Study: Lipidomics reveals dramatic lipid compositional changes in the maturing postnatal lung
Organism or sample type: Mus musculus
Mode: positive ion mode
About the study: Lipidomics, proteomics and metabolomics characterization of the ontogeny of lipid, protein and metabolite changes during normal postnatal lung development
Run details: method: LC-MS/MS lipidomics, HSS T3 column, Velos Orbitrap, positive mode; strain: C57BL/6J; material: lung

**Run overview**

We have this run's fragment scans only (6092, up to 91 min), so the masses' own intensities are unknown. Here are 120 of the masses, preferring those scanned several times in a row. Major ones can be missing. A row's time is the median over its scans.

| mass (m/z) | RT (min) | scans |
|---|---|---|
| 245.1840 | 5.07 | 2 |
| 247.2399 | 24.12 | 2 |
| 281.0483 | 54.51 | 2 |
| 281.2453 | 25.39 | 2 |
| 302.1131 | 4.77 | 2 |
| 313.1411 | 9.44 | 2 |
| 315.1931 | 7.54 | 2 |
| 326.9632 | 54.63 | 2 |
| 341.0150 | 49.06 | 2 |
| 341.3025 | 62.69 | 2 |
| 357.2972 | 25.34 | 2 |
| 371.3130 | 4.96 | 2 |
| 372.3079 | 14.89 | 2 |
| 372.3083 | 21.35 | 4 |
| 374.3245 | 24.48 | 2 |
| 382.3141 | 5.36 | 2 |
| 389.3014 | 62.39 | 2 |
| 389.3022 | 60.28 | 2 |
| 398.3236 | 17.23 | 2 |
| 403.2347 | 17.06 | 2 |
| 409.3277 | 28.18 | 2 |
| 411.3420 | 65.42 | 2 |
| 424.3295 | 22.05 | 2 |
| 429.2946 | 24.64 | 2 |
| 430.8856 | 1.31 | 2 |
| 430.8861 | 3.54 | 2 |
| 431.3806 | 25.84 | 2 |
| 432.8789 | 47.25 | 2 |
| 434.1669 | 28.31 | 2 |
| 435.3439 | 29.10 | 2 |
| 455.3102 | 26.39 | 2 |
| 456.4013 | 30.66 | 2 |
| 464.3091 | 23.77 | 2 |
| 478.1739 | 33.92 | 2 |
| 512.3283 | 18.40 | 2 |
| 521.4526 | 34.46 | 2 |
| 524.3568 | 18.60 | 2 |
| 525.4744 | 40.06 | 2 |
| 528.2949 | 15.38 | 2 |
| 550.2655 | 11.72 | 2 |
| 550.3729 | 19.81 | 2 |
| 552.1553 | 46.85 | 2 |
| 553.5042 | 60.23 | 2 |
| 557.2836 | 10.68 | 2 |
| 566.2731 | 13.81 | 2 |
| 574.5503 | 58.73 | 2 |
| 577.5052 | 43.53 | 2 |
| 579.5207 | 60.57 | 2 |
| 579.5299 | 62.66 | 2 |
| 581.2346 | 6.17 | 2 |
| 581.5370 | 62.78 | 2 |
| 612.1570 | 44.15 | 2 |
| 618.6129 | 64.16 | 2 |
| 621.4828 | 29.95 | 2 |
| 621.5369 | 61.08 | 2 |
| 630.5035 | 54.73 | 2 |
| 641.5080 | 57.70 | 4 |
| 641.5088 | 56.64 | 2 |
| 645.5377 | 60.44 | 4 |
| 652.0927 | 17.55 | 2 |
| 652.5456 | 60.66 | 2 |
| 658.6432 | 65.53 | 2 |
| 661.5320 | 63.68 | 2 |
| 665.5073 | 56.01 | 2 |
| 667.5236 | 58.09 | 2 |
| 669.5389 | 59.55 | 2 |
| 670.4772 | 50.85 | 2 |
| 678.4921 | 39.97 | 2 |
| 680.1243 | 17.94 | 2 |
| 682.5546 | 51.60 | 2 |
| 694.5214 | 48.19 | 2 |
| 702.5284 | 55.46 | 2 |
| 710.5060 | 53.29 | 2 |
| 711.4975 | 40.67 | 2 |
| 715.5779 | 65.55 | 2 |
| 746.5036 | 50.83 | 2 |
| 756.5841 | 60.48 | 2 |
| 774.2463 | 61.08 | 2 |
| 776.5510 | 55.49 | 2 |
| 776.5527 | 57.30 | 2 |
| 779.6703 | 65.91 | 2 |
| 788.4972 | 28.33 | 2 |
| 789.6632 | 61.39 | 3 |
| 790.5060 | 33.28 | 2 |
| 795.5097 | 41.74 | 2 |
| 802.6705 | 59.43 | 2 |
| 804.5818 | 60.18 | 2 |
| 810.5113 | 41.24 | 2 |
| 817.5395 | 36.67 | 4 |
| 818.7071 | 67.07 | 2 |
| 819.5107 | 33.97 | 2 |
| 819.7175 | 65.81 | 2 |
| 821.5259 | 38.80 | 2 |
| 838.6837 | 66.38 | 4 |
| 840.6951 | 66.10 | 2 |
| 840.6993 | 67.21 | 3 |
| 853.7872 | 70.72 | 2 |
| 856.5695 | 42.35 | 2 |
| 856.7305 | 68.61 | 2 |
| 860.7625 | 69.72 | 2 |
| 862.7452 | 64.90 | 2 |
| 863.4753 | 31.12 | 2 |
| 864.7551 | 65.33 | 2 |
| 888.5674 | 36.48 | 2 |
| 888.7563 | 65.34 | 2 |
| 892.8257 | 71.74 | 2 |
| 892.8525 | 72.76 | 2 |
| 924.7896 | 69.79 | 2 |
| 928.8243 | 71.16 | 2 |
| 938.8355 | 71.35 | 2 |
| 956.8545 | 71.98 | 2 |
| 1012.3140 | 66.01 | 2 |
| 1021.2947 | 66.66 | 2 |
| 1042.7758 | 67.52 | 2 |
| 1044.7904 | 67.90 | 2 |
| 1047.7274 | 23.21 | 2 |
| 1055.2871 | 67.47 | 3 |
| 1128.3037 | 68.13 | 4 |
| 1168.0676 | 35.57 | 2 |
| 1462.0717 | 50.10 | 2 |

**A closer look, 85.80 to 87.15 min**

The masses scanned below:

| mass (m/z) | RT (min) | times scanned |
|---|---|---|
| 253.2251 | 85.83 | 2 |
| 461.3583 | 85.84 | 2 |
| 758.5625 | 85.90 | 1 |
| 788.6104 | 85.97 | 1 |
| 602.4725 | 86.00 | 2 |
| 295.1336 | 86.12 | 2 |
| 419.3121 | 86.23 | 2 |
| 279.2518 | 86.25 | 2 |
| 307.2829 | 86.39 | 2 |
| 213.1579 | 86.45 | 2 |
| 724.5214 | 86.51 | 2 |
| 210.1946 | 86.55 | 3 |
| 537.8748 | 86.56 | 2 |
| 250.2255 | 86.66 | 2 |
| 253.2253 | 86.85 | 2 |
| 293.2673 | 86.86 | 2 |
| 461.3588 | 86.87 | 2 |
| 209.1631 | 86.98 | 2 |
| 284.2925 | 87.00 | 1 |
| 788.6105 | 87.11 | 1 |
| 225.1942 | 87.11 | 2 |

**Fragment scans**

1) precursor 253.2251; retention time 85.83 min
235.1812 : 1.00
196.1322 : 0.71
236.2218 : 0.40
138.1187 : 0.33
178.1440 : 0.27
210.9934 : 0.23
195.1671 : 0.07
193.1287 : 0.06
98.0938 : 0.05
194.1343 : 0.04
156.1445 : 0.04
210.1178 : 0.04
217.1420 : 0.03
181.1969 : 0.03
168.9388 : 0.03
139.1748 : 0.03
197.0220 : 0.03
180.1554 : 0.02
Ion formula C15H29N2O+; adduct and structure open. This scan alone may not settle the call. Some main peaks are unassigned, so the spectrum may be mixed.

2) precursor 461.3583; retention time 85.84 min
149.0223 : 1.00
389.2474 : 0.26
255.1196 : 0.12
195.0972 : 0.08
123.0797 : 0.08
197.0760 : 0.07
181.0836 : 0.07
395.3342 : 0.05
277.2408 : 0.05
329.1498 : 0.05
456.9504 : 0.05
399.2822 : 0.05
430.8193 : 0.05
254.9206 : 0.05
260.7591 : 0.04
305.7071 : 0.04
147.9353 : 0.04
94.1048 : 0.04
Likely formula C29H48O4 ([M+H]+, ion C29H49O4+). Class: Benzene and substituted derivatives.
Candidates for C29H48O4 [M+H]+, with the chance of each: 1-O-decyl 2-O-undecyl benzene-1,2-dicarboxylate, CCCCCCCCCCCOC(=O)c1ccccc1C(=O)OCCCCCCCCCC, p=20%; 2-henicosoxycarbonylbenzoic acid, CCCCCCCCCCCCCCCCCCCCCOC(=O)c1ccccc1C(=O)O, p=7%; none of these, p=73%
Peaks: 123.0797 = C8H11O+; 149.0223 = C8H5O3+

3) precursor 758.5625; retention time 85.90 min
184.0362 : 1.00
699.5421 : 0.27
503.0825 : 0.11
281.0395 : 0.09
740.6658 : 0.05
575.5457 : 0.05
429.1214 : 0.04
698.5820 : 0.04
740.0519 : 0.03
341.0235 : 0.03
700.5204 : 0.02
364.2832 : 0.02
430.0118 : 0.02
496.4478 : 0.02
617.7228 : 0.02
A weak lead: PC 34:2, C42H80NO8P, [M+H]+.
Peaks: 184.0362 = C4H11NO5P+; 281.0395 = C9H14O8P+

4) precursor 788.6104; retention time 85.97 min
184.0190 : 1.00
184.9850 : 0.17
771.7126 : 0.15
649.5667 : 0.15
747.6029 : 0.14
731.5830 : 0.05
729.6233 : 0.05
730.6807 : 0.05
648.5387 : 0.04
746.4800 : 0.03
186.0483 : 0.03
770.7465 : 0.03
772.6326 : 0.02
Best ion formula, uncertain: C44H87NO8P+. Some main peaks are unassigned, so the spectrum may be mixed.

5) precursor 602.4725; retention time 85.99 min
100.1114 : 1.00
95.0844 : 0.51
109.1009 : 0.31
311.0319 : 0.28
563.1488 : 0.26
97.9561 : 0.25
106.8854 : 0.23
Best ion formula, uncertain: C37H64NO5+.
Candidates for C37H63NO5 [M+H]+, with the chance of each: COC1CC23COCC(C)(C1OCC(C)(N)C(C)C)C2CCC1C3=CCC2(C)C(C(=O)O)C(C)(C(C)C(C)C)CCC12C, p=24%; CCC(N)(CC)COC1C(OC)CC23COCC1(C)C2CCC1C3=CCC2(C)C(C(=O)O)C(C)(C(C)C(C)C)CCC12C, p=7%; CCC(N)(CC)COC1C(OC)CC2(C)COCC13C1=CCC4(C)C(C(=O)O)C(C)(C(C)C(C)C)CCC4(C)C1CCC23, p=4%; COC1CC2(C)COCC3(C4=CCC5(C)C(C(=O)O)C(C)(C(C)C(C)C)CCC5(C)C4CCC23)C1OCC(C)(N)C(C)C, p=3%; COC1CC2(C)COCC3(C4=CCC5(C)C(C(=O)O)C(C)(C(C)C(C)C)CCC5(C)C4CCC23)C1OCC(N)C(C)(C)C, p=3%; none of these, p=59%
Peaks: 95.0844 = C7H11+; 100.1114 = C6H14N+; 109.1009 = C8H13+

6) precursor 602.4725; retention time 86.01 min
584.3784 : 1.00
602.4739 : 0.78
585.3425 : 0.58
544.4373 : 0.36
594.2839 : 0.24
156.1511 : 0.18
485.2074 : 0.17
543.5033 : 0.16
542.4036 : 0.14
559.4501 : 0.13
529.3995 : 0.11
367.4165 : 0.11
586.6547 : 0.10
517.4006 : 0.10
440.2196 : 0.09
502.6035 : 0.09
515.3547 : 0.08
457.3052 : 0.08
Best ion formula, uncertain: C37H64NO5+. This scan alone may not settle the call.

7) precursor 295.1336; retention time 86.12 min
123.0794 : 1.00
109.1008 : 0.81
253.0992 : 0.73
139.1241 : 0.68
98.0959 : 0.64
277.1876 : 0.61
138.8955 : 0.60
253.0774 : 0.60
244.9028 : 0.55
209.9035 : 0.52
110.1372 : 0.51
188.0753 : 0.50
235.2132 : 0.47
Likely siloxane background ion. This scan alone may not settle the call.

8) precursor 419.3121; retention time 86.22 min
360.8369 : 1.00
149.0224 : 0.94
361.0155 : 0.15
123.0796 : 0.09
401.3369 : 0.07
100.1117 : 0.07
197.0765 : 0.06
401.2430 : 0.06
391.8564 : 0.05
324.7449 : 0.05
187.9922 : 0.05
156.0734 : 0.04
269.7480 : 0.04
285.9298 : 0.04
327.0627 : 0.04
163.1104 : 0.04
By mass alone: 123.0796 C8H11O+, 100.1117 C6H14N+.

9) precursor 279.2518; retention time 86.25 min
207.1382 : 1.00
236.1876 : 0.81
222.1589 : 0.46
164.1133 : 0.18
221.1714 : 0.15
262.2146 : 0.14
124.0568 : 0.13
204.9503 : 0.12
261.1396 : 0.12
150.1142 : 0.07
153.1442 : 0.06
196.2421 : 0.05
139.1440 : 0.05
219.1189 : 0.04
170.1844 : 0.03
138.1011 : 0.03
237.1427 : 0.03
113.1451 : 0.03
Best ion formula, uncertain: C16H31N4+. This scan alone may not settle the call. Some main peaks are unassigned, so the spectrum may be mixed.

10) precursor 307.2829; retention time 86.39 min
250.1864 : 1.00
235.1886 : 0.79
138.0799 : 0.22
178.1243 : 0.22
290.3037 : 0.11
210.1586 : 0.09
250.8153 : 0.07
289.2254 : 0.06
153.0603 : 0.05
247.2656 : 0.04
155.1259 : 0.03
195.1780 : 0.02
Ion formula C18H35N4+; adduct and structure open. This scan alone may not settle the call. Some main peaks are unassigned, so the spectrum may be mixed.

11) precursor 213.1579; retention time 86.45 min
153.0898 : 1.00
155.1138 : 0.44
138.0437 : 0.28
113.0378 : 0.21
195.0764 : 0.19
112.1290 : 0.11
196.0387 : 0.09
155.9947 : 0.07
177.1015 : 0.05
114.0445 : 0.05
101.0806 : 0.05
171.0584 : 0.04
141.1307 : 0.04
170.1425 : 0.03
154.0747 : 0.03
Best ion formula, uncertain: C11H21N2O2+.
Peaks: 113.0378 = C9H5+; 153.0898 = C9H13O2+ loss of C2H8N2

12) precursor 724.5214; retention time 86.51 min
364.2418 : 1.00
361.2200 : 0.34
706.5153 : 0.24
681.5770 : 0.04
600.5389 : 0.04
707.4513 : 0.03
Ion formula C41H75NO7P+; adduct and structure open. This scan alone may not settle the call.

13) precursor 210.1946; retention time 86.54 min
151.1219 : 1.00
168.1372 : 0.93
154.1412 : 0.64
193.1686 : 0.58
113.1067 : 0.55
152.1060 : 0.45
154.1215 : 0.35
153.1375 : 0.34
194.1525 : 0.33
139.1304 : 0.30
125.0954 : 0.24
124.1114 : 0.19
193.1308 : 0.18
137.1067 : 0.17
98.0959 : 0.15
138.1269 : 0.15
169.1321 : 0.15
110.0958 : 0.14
Ion formula C12H24N3+; adduct and structure open. This scan alone may not settle the call. Some main peaks are unassigned, so the spectrum may be mixed.

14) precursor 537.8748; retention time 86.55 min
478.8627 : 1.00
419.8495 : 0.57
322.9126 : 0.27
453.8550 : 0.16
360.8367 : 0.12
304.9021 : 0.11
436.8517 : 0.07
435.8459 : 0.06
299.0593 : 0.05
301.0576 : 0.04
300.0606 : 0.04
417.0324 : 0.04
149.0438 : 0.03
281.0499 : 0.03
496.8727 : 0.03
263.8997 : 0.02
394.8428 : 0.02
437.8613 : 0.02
Likely inorganic or metal-containing ion.

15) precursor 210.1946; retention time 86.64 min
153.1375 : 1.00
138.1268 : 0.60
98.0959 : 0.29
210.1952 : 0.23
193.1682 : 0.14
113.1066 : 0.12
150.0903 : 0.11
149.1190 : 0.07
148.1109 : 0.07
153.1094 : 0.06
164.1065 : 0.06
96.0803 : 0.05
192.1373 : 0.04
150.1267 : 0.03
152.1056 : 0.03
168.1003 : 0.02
Likely formula C12H23N3 ([M+H]+, ion C12H24N3+).
Peaks: 96.0803 = C6H10N+; 98.0959 = C6H12N+; 113.1066 = C6H13N2+ loss of C6H11N; 138.1268 = C9H16N+ loss of C3H8N2; 153.1375 = C9H17N2+ loss of C3H7N; 193.1682 = C12H21N2+ loss of NH3; 210.1952 = precursor

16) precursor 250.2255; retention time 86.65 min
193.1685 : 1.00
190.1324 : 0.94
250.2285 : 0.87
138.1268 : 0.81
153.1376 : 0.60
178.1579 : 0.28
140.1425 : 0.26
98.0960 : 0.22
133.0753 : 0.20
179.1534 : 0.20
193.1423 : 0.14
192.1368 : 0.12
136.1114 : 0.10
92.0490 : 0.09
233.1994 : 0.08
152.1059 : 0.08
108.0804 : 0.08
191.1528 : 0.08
By mass alone: 153.1376 C9H17N2+, 140.1425 C9H18N+, 138.1268 C9H16N+, 136.1114 C9H14N+, 108.0804 C7H10N+, 98.0960 C6H12N+, 92.0490 C6H6N+.

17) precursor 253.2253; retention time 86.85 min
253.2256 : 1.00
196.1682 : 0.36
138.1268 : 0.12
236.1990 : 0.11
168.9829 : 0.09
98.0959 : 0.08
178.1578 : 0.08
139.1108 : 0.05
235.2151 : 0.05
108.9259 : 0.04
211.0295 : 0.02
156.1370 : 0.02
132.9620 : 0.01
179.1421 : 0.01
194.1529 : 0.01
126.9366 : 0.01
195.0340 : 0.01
Ion formula C15H29N2O+; adduct and structure open.
Peaks: 98.0959 = C6H12N+; 138.1268 = C9H16N+; 139.1108 = C9H15O+; 156.1370 = C9H18NO+ loss of C6H11N; 178.1578 = C12H20N+ loss of C3H9NO; 196.1682 = C12H22NO+ loss of C3H7N; 235.2151 = C15H27N2+ loss of H2O; 236.1990 = C15H26NO+ loss of NH3; 253.2256 = precursor

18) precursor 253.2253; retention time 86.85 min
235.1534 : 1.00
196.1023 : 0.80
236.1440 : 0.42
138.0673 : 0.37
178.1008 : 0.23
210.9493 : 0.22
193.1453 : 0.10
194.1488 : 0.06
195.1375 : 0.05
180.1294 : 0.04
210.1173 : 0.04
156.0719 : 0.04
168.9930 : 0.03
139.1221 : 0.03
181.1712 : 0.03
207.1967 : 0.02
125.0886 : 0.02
Ion formula C15H29N2O+; adduct and structure open. This scan alone may not settle the call. Some main peaks are unassigned, so the spectrum may be mixed.

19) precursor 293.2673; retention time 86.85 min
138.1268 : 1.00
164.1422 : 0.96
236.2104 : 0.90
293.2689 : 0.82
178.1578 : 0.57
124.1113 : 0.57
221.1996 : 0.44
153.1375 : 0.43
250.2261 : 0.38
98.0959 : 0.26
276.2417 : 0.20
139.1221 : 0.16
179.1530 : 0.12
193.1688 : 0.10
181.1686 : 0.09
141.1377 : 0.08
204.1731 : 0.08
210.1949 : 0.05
Likely formula C17H32N4 ([M+H]+, ion C17H33N4+).
Peaks: 98.0959 = C6H12N+; 124.1113 = C8H14N+; 138.1268 = C9H16N+; 139.1221 = C8H15N2+; 141.1377 = C8H17N2+; 153.1375 = C9H17N2+; 164.1422 = C11H18N+; 178.1578 = C12H20N+; 179.1530 = C11H19N2+; 181.1686 = C11H21N2+; 193.1688 = C12H21N2+; 204.1731 = C14H22N+ loss of C3H11N3; 210.1949 = C12H24N3+ loss of C5H9N; 221.1996 = C14H25N2+ loss of C3H8N2; 236.2104 = C14H26N3+ loss of C3H7N; 250.2261 = C15H28N3+ loss of C2H5N; 276.2417 = C17H30N3+ loss of NH3; 293.2689 = precursor

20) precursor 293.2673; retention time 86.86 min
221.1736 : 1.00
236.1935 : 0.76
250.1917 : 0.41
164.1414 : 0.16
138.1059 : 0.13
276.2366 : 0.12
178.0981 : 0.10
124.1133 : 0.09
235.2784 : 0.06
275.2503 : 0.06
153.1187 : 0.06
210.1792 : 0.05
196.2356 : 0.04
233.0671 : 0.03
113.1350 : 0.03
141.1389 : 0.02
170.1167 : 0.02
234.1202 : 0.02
Ion formula C17H33N4+; adduct and structure open. This scan alone may not settle the call. Some main peaks are unassigned, so the spectrum may be mixed.

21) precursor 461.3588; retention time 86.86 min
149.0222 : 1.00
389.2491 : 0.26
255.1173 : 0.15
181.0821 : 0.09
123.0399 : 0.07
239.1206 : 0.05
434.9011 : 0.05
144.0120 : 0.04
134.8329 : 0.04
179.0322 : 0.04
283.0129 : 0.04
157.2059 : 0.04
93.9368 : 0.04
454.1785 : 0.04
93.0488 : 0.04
Likely formula C29H48O4 ([M+H]+, ion C29H49O4+). Class: Benzene and substituted derivatives.
Candidates for C29H48O4 [M+H]+, with the chance of each: 1-O-decyl 2-O-undecyl benzene-1,2-dicarboxylate, CCCCCCCCCCCOC(=O)c1ccccc1C(=O)OCCCCCCCCCC, p=20%; 2-henicosoxycarbonylbenzoic acid, CCCCCCCCCCCCCCCCCCCCCOC(=O)c1ccccc1C(=O)O, p=7%; none of these, p=73%
Peaks: 149.0222 = C8H5O3+; 179.0322 = C9H7O4+

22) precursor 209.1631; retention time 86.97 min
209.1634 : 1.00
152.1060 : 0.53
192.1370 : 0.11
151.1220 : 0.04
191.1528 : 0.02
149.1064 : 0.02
Likely formula C12H20N2O ([M+H]+, ion C12H21N2O+).
Peaks: 151.1220 = C9H15N2+ loss of C3H6O; 152.1060 = C9H14NO+ loss of C3H7N; 191.1528 = C12H19N2+ loss of H2O; 192.1370 = C12H18NO+ loss of NH3; 209.1634 = precursor

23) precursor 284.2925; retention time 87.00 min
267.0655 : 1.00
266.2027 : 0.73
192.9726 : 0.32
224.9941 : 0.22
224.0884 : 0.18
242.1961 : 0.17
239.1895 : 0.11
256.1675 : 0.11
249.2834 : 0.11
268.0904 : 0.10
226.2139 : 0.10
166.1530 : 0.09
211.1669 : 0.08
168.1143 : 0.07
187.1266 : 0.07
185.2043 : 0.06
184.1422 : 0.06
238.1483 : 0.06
Best ion formula, uncertain: C18H38NO+. Some main peaks are unassigned, so the spectrum may be mixed.

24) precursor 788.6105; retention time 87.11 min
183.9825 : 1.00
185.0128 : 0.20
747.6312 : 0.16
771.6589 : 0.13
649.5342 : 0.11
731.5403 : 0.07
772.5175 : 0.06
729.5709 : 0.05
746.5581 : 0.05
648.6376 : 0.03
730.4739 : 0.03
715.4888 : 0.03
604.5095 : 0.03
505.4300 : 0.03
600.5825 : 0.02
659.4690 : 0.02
Best ion formula, uncertain: C44H87NO8P+. Some main peaks are unassigned, so the spectrum may be mixed.

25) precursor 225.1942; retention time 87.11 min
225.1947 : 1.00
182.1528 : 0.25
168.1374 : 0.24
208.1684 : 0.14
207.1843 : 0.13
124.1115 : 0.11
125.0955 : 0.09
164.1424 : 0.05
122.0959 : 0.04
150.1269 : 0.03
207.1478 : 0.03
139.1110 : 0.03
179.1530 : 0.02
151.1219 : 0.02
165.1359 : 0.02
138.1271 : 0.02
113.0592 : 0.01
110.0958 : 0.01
Likely formula C13H24N2O ([M+H]+, ion C13H25N2O+).
Peaks: 110.0958 = C7H12N+; 122.0959 = C8H12N+; 124.1115 = C8H14N+; 125.0955 = C8H13O+; 138.1271 = C9H16N+ loss of C4H9NO; 139.1110 = C9H15O+ loss of C4H10N2; 150.1269 = C10H16N+ loss of C3H9NO; 151.1219 = C9H15N2+ loss of C4H10O; 164.1424 = C11H18N+ loss of C2H7NO; 168.1374 = C10H18NO+ loss of C3H7N; 179.1530 = C11H19N2+ loss of C2H6O; 182.1528 = C11H20NO+ loss of C2H5N; 207.1843 = C13H23N2+ loss of H2O; 208.1684 = C13H22NO+ loss of NH3; 225.1947 = precursor

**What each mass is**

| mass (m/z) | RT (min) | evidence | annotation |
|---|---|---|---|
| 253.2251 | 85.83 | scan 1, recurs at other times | probably C15H29N2O+ (the spectrum may be mixed) (perhaps background, or a peak's tail) |
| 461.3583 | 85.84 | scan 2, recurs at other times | probably C29H48O4 [M+H]+ (perhaps background, or a peak's tail) |
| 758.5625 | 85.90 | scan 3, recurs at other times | tentatively PC 34:2, C42H80NO8P [M+H]+ (perhaps background, or a peak's tail) |
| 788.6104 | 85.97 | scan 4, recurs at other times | tentatively C44H87NO8P+ (the spectrum may be mixed) (perhaps background, or a peak's tail) |
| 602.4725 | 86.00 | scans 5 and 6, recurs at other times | tentatively C37H64NO5+ (perhaps background, or a peak's tail) |
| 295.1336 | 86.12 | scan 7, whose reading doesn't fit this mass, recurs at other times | not assigned (perhaps background, or a peak's tail) |
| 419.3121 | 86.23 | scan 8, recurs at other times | not assigned (perhaps background, or a peak's tail) |
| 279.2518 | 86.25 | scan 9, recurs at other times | tentatively C16H31N4+ (the spectrum may be mixed) (perhaps background, or a peak's tail) |
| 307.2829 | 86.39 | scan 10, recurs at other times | probably C18H35N4+ (the spectrum may be mixed) (perhaps background, or a peak's tail) |
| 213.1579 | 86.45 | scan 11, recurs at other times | tentatively C11H21N2O2+ (perhaps background, or a peak's tail) |
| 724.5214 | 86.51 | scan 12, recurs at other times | probably C41H75NO7P+ (perhaps background, or a peak's tail) |
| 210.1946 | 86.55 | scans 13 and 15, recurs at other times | probably C12H23N3 [M+H]+ (perhaps background, or a peak's tail) |
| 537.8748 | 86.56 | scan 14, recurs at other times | probably an inorganic or metal-containing ion (perhaps background, or a peak's tail) |
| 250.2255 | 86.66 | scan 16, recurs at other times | not assigned (perhaps background, or a peak's tail) |
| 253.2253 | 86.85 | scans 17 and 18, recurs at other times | C15H29N2O+ (perhaps background, or a peak's tail) |
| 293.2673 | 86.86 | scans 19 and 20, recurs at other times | probably C17H32N4 [M+H]+ (perhaps background, or a peak's tail) |
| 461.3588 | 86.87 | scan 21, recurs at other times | probably C29H48O4 [M+H]+ (perhaps background, or a peak's tail) |
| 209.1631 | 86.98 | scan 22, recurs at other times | probably C12H20N2O [M+H]+ (perhaps background, or a peak's tail) |
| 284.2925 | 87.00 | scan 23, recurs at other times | tentatively C18H38NO+ (the spectrum may be mixed) (perhaps background, or a peak's tail) |
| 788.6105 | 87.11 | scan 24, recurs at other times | tentatively C44H87NO8P+ (the spectrum may be mixed) (perhaps background, or a peak's tail) |
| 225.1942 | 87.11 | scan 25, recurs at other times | probably C13H24N2O [M+H]+ (perhaps background, or a peak's tail) |